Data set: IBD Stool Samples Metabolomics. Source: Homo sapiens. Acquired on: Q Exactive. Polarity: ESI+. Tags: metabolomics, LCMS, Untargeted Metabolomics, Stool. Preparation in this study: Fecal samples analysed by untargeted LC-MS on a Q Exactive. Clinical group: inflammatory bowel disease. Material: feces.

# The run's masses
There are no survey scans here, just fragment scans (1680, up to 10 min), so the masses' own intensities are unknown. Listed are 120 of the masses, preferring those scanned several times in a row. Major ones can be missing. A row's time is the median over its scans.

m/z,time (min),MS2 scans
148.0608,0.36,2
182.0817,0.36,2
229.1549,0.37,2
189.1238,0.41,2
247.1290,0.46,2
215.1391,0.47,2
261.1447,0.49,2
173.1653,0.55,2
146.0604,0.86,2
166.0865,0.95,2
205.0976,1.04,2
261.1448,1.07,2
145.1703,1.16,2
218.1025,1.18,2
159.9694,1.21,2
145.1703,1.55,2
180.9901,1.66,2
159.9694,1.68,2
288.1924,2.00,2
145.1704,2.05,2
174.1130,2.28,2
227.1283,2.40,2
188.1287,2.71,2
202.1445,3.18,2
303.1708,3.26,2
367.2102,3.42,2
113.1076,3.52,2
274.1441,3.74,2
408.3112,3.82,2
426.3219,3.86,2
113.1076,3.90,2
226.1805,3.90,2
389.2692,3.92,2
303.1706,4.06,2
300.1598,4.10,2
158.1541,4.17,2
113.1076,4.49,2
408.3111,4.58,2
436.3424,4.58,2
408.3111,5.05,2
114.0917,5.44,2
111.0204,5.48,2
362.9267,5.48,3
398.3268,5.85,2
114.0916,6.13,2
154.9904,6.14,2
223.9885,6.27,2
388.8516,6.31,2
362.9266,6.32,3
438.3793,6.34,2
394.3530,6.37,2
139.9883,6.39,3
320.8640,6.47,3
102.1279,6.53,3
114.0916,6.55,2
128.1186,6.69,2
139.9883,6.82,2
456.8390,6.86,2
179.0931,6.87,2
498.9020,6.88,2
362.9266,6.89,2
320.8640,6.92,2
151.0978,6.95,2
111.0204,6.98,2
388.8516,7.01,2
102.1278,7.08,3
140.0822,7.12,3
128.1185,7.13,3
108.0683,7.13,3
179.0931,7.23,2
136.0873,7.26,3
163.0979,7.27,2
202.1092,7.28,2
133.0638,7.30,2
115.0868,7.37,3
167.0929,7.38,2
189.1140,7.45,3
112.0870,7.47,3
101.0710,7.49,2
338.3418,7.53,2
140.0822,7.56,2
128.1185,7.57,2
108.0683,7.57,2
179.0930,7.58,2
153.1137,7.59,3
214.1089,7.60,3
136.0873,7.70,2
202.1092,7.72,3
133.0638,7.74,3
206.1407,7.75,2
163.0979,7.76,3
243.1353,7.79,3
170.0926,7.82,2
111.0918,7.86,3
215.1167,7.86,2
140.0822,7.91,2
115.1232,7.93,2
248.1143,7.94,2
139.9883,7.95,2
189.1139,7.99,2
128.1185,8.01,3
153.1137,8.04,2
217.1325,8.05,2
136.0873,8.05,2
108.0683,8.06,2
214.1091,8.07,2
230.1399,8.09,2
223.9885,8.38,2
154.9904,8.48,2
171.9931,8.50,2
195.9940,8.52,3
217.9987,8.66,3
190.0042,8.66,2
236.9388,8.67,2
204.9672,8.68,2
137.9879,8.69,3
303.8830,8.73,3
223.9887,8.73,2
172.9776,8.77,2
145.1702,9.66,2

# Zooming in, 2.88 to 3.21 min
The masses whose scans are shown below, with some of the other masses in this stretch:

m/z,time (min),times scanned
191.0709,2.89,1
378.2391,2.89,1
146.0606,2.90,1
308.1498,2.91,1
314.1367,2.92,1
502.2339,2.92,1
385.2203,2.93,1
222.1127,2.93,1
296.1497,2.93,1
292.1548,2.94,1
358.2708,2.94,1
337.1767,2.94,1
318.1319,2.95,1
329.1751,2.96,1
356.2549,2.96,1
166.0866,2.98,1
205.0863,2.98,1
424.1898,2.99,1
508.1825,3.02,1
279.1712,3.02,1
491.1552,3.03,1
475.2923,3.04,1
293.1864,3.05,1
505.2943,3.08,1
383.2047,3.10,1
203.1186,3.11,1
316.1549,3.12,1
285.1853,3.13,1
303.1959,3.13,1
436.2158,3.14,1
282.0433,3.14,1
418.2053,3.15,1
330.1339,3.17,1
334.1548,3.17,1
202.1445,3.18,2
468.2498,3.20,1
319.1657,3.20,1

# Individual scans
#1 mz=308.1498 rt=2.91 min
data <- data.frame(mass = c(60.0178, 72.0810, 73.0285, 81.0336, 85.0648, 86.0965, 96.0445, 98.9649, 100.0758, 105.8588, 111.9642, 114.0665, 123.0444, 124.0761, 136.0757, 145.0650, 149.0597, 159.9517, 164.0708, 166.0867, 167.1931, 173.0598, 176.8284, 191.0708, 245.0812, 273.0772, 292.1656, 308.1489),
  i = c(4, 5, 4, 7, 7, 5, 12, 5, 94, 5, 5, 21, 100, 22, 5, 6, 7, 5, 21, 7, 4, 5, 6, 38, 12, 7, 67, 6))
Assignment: The ion is C16H22NO5+. Estimated probability 0.98.
Peak assignments:
308.1489 C16H22NO5+ precursor
245.0812 C14H13O4+
191.0708 C11H11O3+
173.0598 C11H9O2+
166.0867 C9H12NO2+
164.0708 C9H10NO2+
149.0597 C9H9O2+
145.0650 C10H9O+
136.0757 C8H10NO+
124.0761 C7H10NO+
123.0444 C7H7O2+
100.0758 C5H10NO+
96.0445 C5H6NO+
86.0965 C5H12N+
85.0648 C5H9O+
81.0336 C5H5O+
73.0285 C3H5O2+
72.0810 C4H10N+

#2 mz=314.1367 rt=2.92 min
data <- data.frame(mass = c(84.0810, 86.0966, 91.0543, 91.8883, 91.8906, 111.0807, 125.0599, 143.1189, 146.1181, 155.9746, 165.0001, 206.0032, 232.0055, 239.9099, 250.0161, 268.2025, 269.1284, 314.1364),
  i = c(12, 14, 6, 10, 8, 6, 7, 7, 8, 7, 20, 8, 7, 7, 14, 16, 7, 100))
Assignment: The ion is C16H21NNaO4+. This ion alone may not settle the call.

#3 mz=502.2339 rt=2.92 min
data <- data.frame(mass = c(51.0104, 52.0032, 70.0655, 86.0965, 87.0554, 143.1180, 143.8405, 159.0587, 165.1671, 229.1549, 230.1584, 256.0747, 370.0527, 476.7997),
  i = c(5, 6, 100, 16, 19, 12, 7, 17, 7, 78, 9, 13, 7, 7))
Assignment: Ion C21H36N5O7S+, likely [M+H]+ of C21H35N5O7S; structure open. Estimated probability 0.89. Class: Polypeptides.
Peak assignments:
229.1549 C11H21N2O3+
159.0587 C6H11N2OS+
143.1180 C7H15N2O+
87.0554 C3H7N2O+
86.0965 C5H12N+
70.0655 C4H8N+

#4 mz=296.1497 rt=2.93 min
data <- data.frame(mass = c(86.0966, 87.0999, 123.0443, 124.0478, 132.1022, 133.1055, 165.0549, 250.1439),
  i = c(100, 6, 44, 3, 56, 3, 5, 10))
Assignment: Tentatively CCC(C)C(NC(=O)CCc1ccc(O)c(O)c1)C(=O)O or a related isomer (C15H21NO5, [M+H]+). Estimated probability 0.51. Class: Carboxylic acids and derivatives.
Peak assignments:
250.1439 C14H20NO3+ (loss of CH2O2)
165.0549 C9H9O3+
132.1022 C6H14NO2+
123.0443 C7H7O2+
86.0966 C5H12N+
Candidates for C15H21NO5 [M+H]+, with the chance of each:
CCC(C)C(NC(=O)CCc1ccc(O)c(O)c1)C(=O)O 0.40
CC(C)CC(NC(=O)CCc1ccc(O)c(O)c1)C(=O)O 0.04
something else 0.56

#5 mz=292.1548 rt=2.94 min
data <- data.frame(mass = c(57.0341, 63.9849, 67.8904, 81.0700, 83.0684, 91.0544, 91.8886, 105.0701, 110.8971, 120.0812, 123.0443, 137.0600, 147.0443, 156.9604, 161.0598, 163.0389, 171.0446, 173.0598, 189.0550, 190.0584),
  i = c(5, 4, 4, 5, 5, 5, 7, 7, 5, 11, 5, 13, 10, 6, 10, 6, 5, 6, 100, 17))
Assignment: Ion C16H22NO4+, likely [M+H]+ of C16H21NO4; structure open. Estimated probability 0.89.
Peak assignments:
189.0550 C11H9O3+
173.0598 C11H9O2+
163.0389 C9H7O3+
161.0598 C10H9O2+
147.0443 C9H7O2+
137.0600 C8H9O2+
123.0443 C7H7O2+
120.0812 C8H10N+
105.0701 C8H9+
91.0544 C7H7+
81.0700 C6H9+
57.0341 C3H5O+

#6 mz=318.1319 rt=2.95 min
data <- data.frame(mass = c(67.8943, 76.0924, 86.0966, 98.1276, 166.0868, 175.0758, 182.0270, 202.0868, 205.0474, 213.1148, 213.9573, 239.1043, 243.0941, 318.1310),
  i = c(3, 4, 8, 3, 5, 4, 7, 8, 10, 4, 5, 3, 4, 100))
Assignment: Elutes with scan 4, and together they fit one molecule, C15H21NO5, as [M+H]+ there and [M+Na]+ here. That would make the ion C15H21NNaO5+.
Peak assignments:
318.1310 C15H21NNaO5+ precursor
239.1043 C14H16NaO2+ (loss of CH5NO3)
213.1148 C14H15NO+•
205.0474 C9H10NaO4+
202.0868 C12H12NO2+
175.0758 C11H11O2+
166.0868 C9H12NO2+
86.0966 C5H12N+

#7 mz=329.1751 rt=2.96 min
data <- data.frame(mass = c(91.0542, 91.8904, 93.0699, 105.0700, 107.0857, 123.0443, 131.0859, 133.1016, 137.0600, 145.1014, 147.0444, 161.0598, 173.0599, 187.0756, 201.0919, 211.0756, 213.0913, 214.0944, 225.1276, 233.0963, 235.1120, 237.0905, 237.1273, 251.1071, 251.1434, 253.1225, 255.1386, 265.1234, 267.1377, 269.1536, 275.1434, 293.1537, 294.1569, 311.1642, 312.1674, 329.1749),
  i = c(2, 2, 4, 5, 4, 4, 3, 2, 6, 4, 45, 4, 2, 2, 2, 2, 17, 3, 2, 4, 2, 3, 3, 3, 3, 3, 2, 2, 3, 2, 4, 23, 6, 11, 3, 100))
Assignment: The ion is C20H25O4+. Estimated probability 0.99.
Peak assignments:
329.1749 C20H25O4+ precursor
311.1642 C20H23O3+ (loss of H2O)
293.1537 C20H21O2+ (loss of 2 H2O)
275.1434 C20H19O+ (loss of 3 H2O)
269.1536 C18H21O2+ (loss of C2H4O2)
267.1377 C18H19O2+ (loss of C2H6O2)
265.1234 C18H17O2+
255.1386 C17H19O2+ (loss of C3H6O2)
253.1225 C17H17O2+ (loss of C3H8O2)
251.1434 C18H19O+ (loss of C2H6O3)
251.1071 C17H15O2+
237.1273 C17H17O+ (loss of C3H8O3)
235.1120 C17H15O+
233.0963 C17H13O+
225.1276 C16H17O+
213.0913 C14H13O2+
201.0919 C13H13O2+
187.0756 C12H11O2+
173.0599 C11H9O2+
161.0598 C10H9O2+
147.0444 C9H7O2+
145.1014 C11H13+
137.0600 C8H9O2+
133.1016 C10H13+
131.0859 C10H11+
123.0443 C7H7O2+
107.0857 C8H11+
105.0700 C8H9+
93.0699 C7H9+
91.0542 C7H7+

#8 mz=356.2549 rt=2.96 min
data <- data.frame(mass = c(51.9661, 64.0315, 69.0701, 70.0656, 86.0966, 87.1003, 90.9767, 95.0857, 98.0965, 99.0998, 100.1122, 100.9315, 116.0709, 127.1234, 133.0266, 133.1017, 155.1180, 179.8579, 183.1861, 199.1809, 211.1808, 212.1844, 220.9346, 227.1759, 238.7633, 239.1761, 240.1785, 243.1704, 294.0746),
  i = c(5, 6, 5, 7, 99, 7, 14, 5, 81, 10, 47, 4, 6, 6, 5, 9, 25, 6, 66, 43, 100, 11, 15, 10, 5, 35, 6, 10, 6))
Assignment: Best ion formula, uncertain: C18H34N3O4+. Estimated probability 0.70.
Peak assignments:
243.1704 C12H23N2O3+
239.1761 C13H23N2O2+
227.1759 C12H23N2O2+
211.1808 C12H23N2O+
199.1809 C11H23N2O+
183.1861 C11H23N2+
155.1180 C8H15N2O+
133.1017 C10H13+
127.1234 C7H15N2+
116.0709 C5H10NO2+
100.1122 C6H14N+
98.0965 C6H12N+
95.0857 C7H11+
86.0966 C5H12N+
70.0656 C4H8N+
69.0701 C5H9+

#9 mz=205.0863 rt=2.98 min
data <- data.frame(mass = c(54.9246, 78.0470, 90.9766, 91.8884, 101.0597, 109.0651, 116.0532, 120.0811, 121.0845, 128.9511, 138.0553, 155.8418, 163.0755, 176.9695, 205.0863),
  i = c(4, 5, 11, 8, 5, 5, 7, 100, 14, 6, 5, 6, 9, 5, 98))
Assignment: Small ions: 138.0553 C7H8NO2+, 109.0651 C7H9O+. Formula: undetermined. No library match.

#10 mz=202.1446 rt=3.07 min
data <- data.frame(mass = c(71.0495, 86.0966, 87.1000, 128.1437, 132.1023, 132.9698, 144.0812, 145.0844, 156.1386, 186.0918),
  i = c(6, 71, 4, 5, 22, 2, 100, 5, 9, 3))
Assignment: The ion is C10H20NO3+. A better scan would help confirm this. Some main peaks are unassigned, so the spectrum may be mixed.

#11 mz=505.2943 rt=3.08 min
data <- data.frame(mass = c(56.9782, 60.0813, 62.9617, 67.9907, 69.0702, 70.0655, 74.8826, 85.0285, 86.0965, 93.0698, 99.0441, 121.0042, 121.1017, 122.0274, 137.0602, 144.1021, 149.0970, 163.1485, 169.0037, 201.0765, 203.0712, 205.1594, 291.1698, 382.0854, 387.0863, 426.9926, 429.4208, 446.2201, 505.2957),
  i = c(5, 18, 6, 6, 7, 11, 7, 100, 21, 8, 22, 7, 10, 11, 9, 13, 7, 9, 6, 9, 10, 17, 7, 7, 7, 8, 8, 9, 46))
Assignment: Small ions: 163.1485 C12H19+, 149.0970 C10H13O+, 144.1021 C7H14NO2+, 137.0602 C8H9O2+, 121.1017 C9H13+, 99.0441 C5H7O2+, 93.0698 C7H9+, 86.0965 C5H12N+, 85.0285 C4H5O2+, 70.0655 C4H8N+, 69.0702 C5H9+, 60.0813 C3H10N+. Commonly read as 86.0965 (leucine or isoleucine immonium), 85.0285 (the acylcarnitine marker), though other structures fit. Tentative formulas, best first: C24H45N2O7S+, score 0.12. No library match.

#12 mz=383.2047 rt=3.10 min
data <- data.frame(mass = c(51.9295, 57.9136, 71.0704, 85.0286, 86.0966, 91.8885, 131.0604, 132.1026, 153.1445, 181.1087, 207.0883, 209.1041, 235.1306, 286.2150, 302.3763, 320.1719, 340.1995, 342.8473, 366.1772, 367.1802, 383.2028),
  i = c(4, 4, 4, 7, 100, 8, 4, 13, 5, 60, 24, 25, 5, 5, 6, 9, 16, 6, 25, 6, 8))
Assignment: Losses from the precursor: NH3 to 366.1772, HNCO to 340.1995. Small ions: 132.1026 C6H14NO2+, 86.0966 C5H12N+, 85.0286 C4H5O2+. Commonly read as 86.0966 (leucine or isoleucine immonium), though other structures fit. Formula: undetermined. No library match.

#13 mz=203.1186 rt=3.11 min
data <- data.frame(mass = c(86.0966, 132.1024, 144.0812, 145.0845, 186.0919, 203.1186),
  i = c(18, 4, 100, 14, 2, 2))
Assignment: Ion C12H15N2O+, likely [M+H]+ of C12H14N2O; structure open. Estimated probability 0.97. Class: Indoles and derivatives.
Peak assignments:
203.1186 C12H15N2O+ precursor
144.0812 C10H10N+ (loss of C2H5NO)
Candidates for C12H14N2O [M+H]+, with the chance of each:
N-Acetyltryptamine, CC(=O)NCCc1c[nH]c2ccccc12 0.19
something else 0.81

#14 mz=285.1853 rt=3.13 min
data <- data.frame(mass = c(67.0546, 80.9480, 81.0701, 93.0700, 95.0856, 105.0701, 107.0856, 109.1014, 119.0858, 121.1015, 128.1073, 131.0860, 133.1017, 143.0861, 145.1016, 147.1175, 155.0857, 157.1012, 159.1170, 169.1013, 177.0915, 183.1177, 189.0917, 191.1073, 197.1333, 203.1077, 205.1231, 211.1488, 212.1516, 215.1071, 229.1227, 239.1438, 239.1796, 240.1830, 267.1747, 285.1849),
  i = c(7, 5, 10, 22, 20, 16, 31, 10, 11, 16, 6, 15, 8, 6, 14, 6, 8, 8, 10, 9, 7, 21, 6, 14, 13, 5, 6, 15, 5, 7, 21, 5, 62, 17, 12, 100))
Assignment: The ion is C19H25O2+. Estimated probability 1.00.
Peak assignments:
285.1849 C19H25O2+ precursor
267.1747 C19H23O+ (loss of H2O)
239.1796 C18H23+ (loss of CH2O2)
239.1438 C17H19O+ (loss of C2H6O)
229.1227 C15H17O2+ (loss of C4H8)
215.1071 C14H15O2+ (loss of C5H10)
211.1488 C16H19+ (loss of C3H6O2)
205.1231 C13H17O2+ (loss of C6H8)
203.1077 C13H15O2+ (loss of C6H10)
197.1333 C15H17+ (loss of C4H8O2)
191.1073 C12H15O2+ (loss of C7H10)
189.0917 C12H13O2+ (loss of C7H12)
183.1177 C14H15+
177.0915 C11H13O2+
169.1013 C13H13+
159.1170 C12H15+
157.1012 C12H13+
155.0857 C12H11+
147.1175 C11H15+
145.1016 C11H13+
143.0861 C11H11+
133.1017 C10H13+
131.0860 C10H11+
121.1015 C9H13+
119.0858 C9H11+
109.1014 C8H13+
107.0856 C8H11+
105.0701 C8H9+
95.0856 C7H11+
93.0700 C7H9+
81.0701 C6H9+
67.0546 C5H7+

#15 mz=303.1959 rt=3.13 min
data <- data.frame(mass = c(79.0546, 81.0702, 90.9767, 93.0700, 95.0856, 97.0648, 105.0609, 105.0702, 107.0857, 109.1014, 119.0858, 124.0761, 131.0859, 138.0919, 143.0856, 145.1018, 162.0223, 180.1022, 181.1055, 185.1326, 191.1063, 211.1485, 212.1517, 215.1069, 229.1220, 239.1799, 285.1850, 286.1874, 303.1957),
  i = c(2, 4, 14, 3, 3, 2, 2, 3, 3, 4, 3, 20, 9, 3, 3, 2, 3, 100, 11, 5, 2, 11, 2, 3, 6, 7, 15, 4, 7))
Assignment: The ion is C19H27O3+. A better scan would help confirm this. Some main peaks are unassigned, so the spectrum may be mixed.

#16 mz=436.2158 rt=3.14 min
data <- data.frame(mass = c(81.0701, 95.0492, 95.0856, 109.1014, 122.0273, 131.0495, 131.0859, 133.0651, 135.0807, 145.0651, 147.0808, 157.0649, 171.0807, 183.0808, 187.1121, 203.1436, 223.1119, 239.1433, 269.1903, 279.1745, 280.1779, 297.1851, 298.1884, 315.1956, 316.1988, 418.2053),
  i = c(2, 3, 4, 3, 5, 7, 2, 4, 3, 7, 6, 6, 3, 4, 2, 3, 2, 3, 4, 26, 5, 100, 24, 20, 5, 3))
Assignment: Best ion formula, uncertain: C23H34NO5S+. Estimated probability 0.69.
Peak assignments:
315.1956 C20H27O3+
297.1851 C20H25O2+
279.1745 C20H23O+
269.1903 C19H25O+
157.0649 C11H9O+
147.0808 C10H11O+
145.0651 C10H9O+
133.0651 C9H9O+
131.0495 C9H7O+
122.0273 C3H8NO2S+

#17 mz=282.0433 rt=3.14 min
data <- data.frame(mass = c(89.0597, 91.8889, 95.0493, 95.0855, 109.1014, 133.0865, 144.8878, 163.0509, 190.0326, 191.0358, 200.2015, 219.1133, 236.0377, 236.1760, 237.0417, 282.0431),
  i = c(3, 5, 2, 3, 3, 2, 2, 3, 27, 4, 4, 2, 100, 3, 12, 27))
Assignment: Losses from the precursor: CH2O2 to 236.0377. Tentative formulas, best first: C12H12NO5S+, score 0.78. The first would be C12H11NO5S as [M+H]+. Under C12H12NO5S+: peaks explained: 236.0377 C11H10NO3S+, 190.0326 C10H8NOS+. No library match.

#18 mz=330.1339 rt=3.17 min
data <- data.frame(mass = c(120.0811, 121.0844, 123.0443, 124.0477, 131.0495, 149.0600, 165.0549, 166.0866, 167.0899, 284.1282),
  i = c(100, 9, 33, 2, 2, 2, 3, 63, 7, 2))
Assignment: Ion C18H20NO5+, likely [M+H]+ of C18H19NO5; structure open. Estimated probability 0.99. Class: Carboxylic acids and derivatives.
Peak assignments:
166.0866 C9H12NO2+
123.0443 C7H7O2+
120.0811 C8H10N+
Candidates for C18H19NO5 [M+H]+, with the chance of each:
O=C(CCc1ccc(O)c(O)c1)NC(Cc1ccccc1)C(=O)O (in silico) 0.19
something else 0.81

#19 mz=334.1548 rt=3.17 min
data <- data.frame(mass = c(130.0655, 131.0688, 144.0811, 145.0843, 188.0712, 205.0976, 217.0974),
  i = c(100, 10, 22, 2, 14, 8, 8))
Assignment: Level 2: C20H19N3O2 | [M+H]+ | O=C(O)C(Cc1c[nH]c2ccccc12)NCc1c[nH]c2ccccc12.
Peak assignments:
217.0974 C12H13N2O2+
205.0976 C11H13N2O2+
188.0712 C11H10NO2+
144.0811 C10H10N+
130.0655 C9H8N+ indolylmethyl (quinolinium)

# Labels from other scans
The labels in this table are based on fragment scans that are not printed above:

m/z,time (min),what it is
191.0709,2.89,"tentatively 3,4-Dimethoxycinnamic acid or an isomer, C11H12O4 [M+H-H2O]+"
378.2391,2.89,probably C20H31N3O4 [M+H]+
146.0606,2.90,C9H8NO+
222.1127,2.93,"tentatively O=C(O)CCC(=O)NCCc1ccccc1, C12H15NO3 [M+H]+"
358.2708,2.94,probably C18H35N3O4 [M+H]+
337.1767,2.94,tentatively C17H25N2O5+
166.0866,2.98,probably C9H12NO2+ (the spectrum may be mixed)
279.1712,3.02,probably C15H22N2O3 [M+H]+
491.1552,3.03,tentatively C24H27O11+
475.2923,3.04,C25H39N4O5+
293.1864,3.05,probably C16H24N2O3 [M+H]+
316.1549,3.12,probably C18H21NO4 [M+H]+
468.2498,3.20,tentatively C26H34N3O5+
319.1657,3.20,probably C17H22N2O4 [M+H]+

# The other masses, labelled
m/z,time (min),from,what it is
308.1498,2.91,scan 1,C16H22NO5+
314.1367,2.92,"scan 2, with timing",probably [M+Na]+ of the molecule that gives 292.1548 (C16H21NO4)
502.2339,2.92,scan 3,probably C21H35N5O7S [M+H]+
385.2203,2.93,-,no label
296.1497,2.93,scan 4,"tentatively CCC(C)C(NC(=O)CCc1ccc(O)c(O)c1)C(=O)O or an isomer, C15H21NO5 [M+H]+"
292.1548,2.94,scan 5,probably C16H21NO4 [M+H]+
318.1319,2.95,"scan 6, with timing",probably [M+Na]+ of the molecule that gives 296.1497 (tentatively CCC(C)C(NC(=O)CCc1ccc(O)c(O)c1)C(=O)O or an isomer)
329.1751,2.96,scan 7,C20H25O4+
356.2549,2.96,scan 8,tentatively C18H34N3O4+
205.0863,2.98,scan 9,no label
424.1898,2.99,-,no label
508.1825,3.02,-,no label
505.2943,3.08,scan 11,no label
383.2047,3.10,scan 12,no label
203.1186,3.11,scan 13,probably C12H14N2O [M+H]+
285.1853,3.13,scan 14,C19H25O2+
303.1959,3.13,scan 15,probably C19H27O3+ (the spectrum may be mixed)
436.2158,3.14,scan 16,tentatively C23H34NO5S+
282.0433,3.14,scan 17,no label
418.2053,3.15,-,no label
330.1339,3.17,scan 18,probably C18H19NO5 [M+H]+
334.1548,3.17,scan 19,"putatively O=C(O)C(Cc1c[nH]c2ccccc12)NCc1c[nH]c2ccccc12, C20H19N3O2 [M+H]+"
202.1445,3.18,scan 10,probably C10H20NO3+ (the spectrum may be mixed)

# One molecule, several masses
- At 2.93 min, 2 masses probably come from one molecule, tentatively CCC(C)C(NC(=O)CCc1ccc(O)c(O)c1)C(=O)O or an isomer (C15H21NO5): 296.1497 [M+H]+ and 318.1319 [M+Na]+.
- At 2.94 min, 2 masses probably come from one molecule, C16H21NO4: 292.1548 [M+H]+ and 314.1367 [M+Na]+.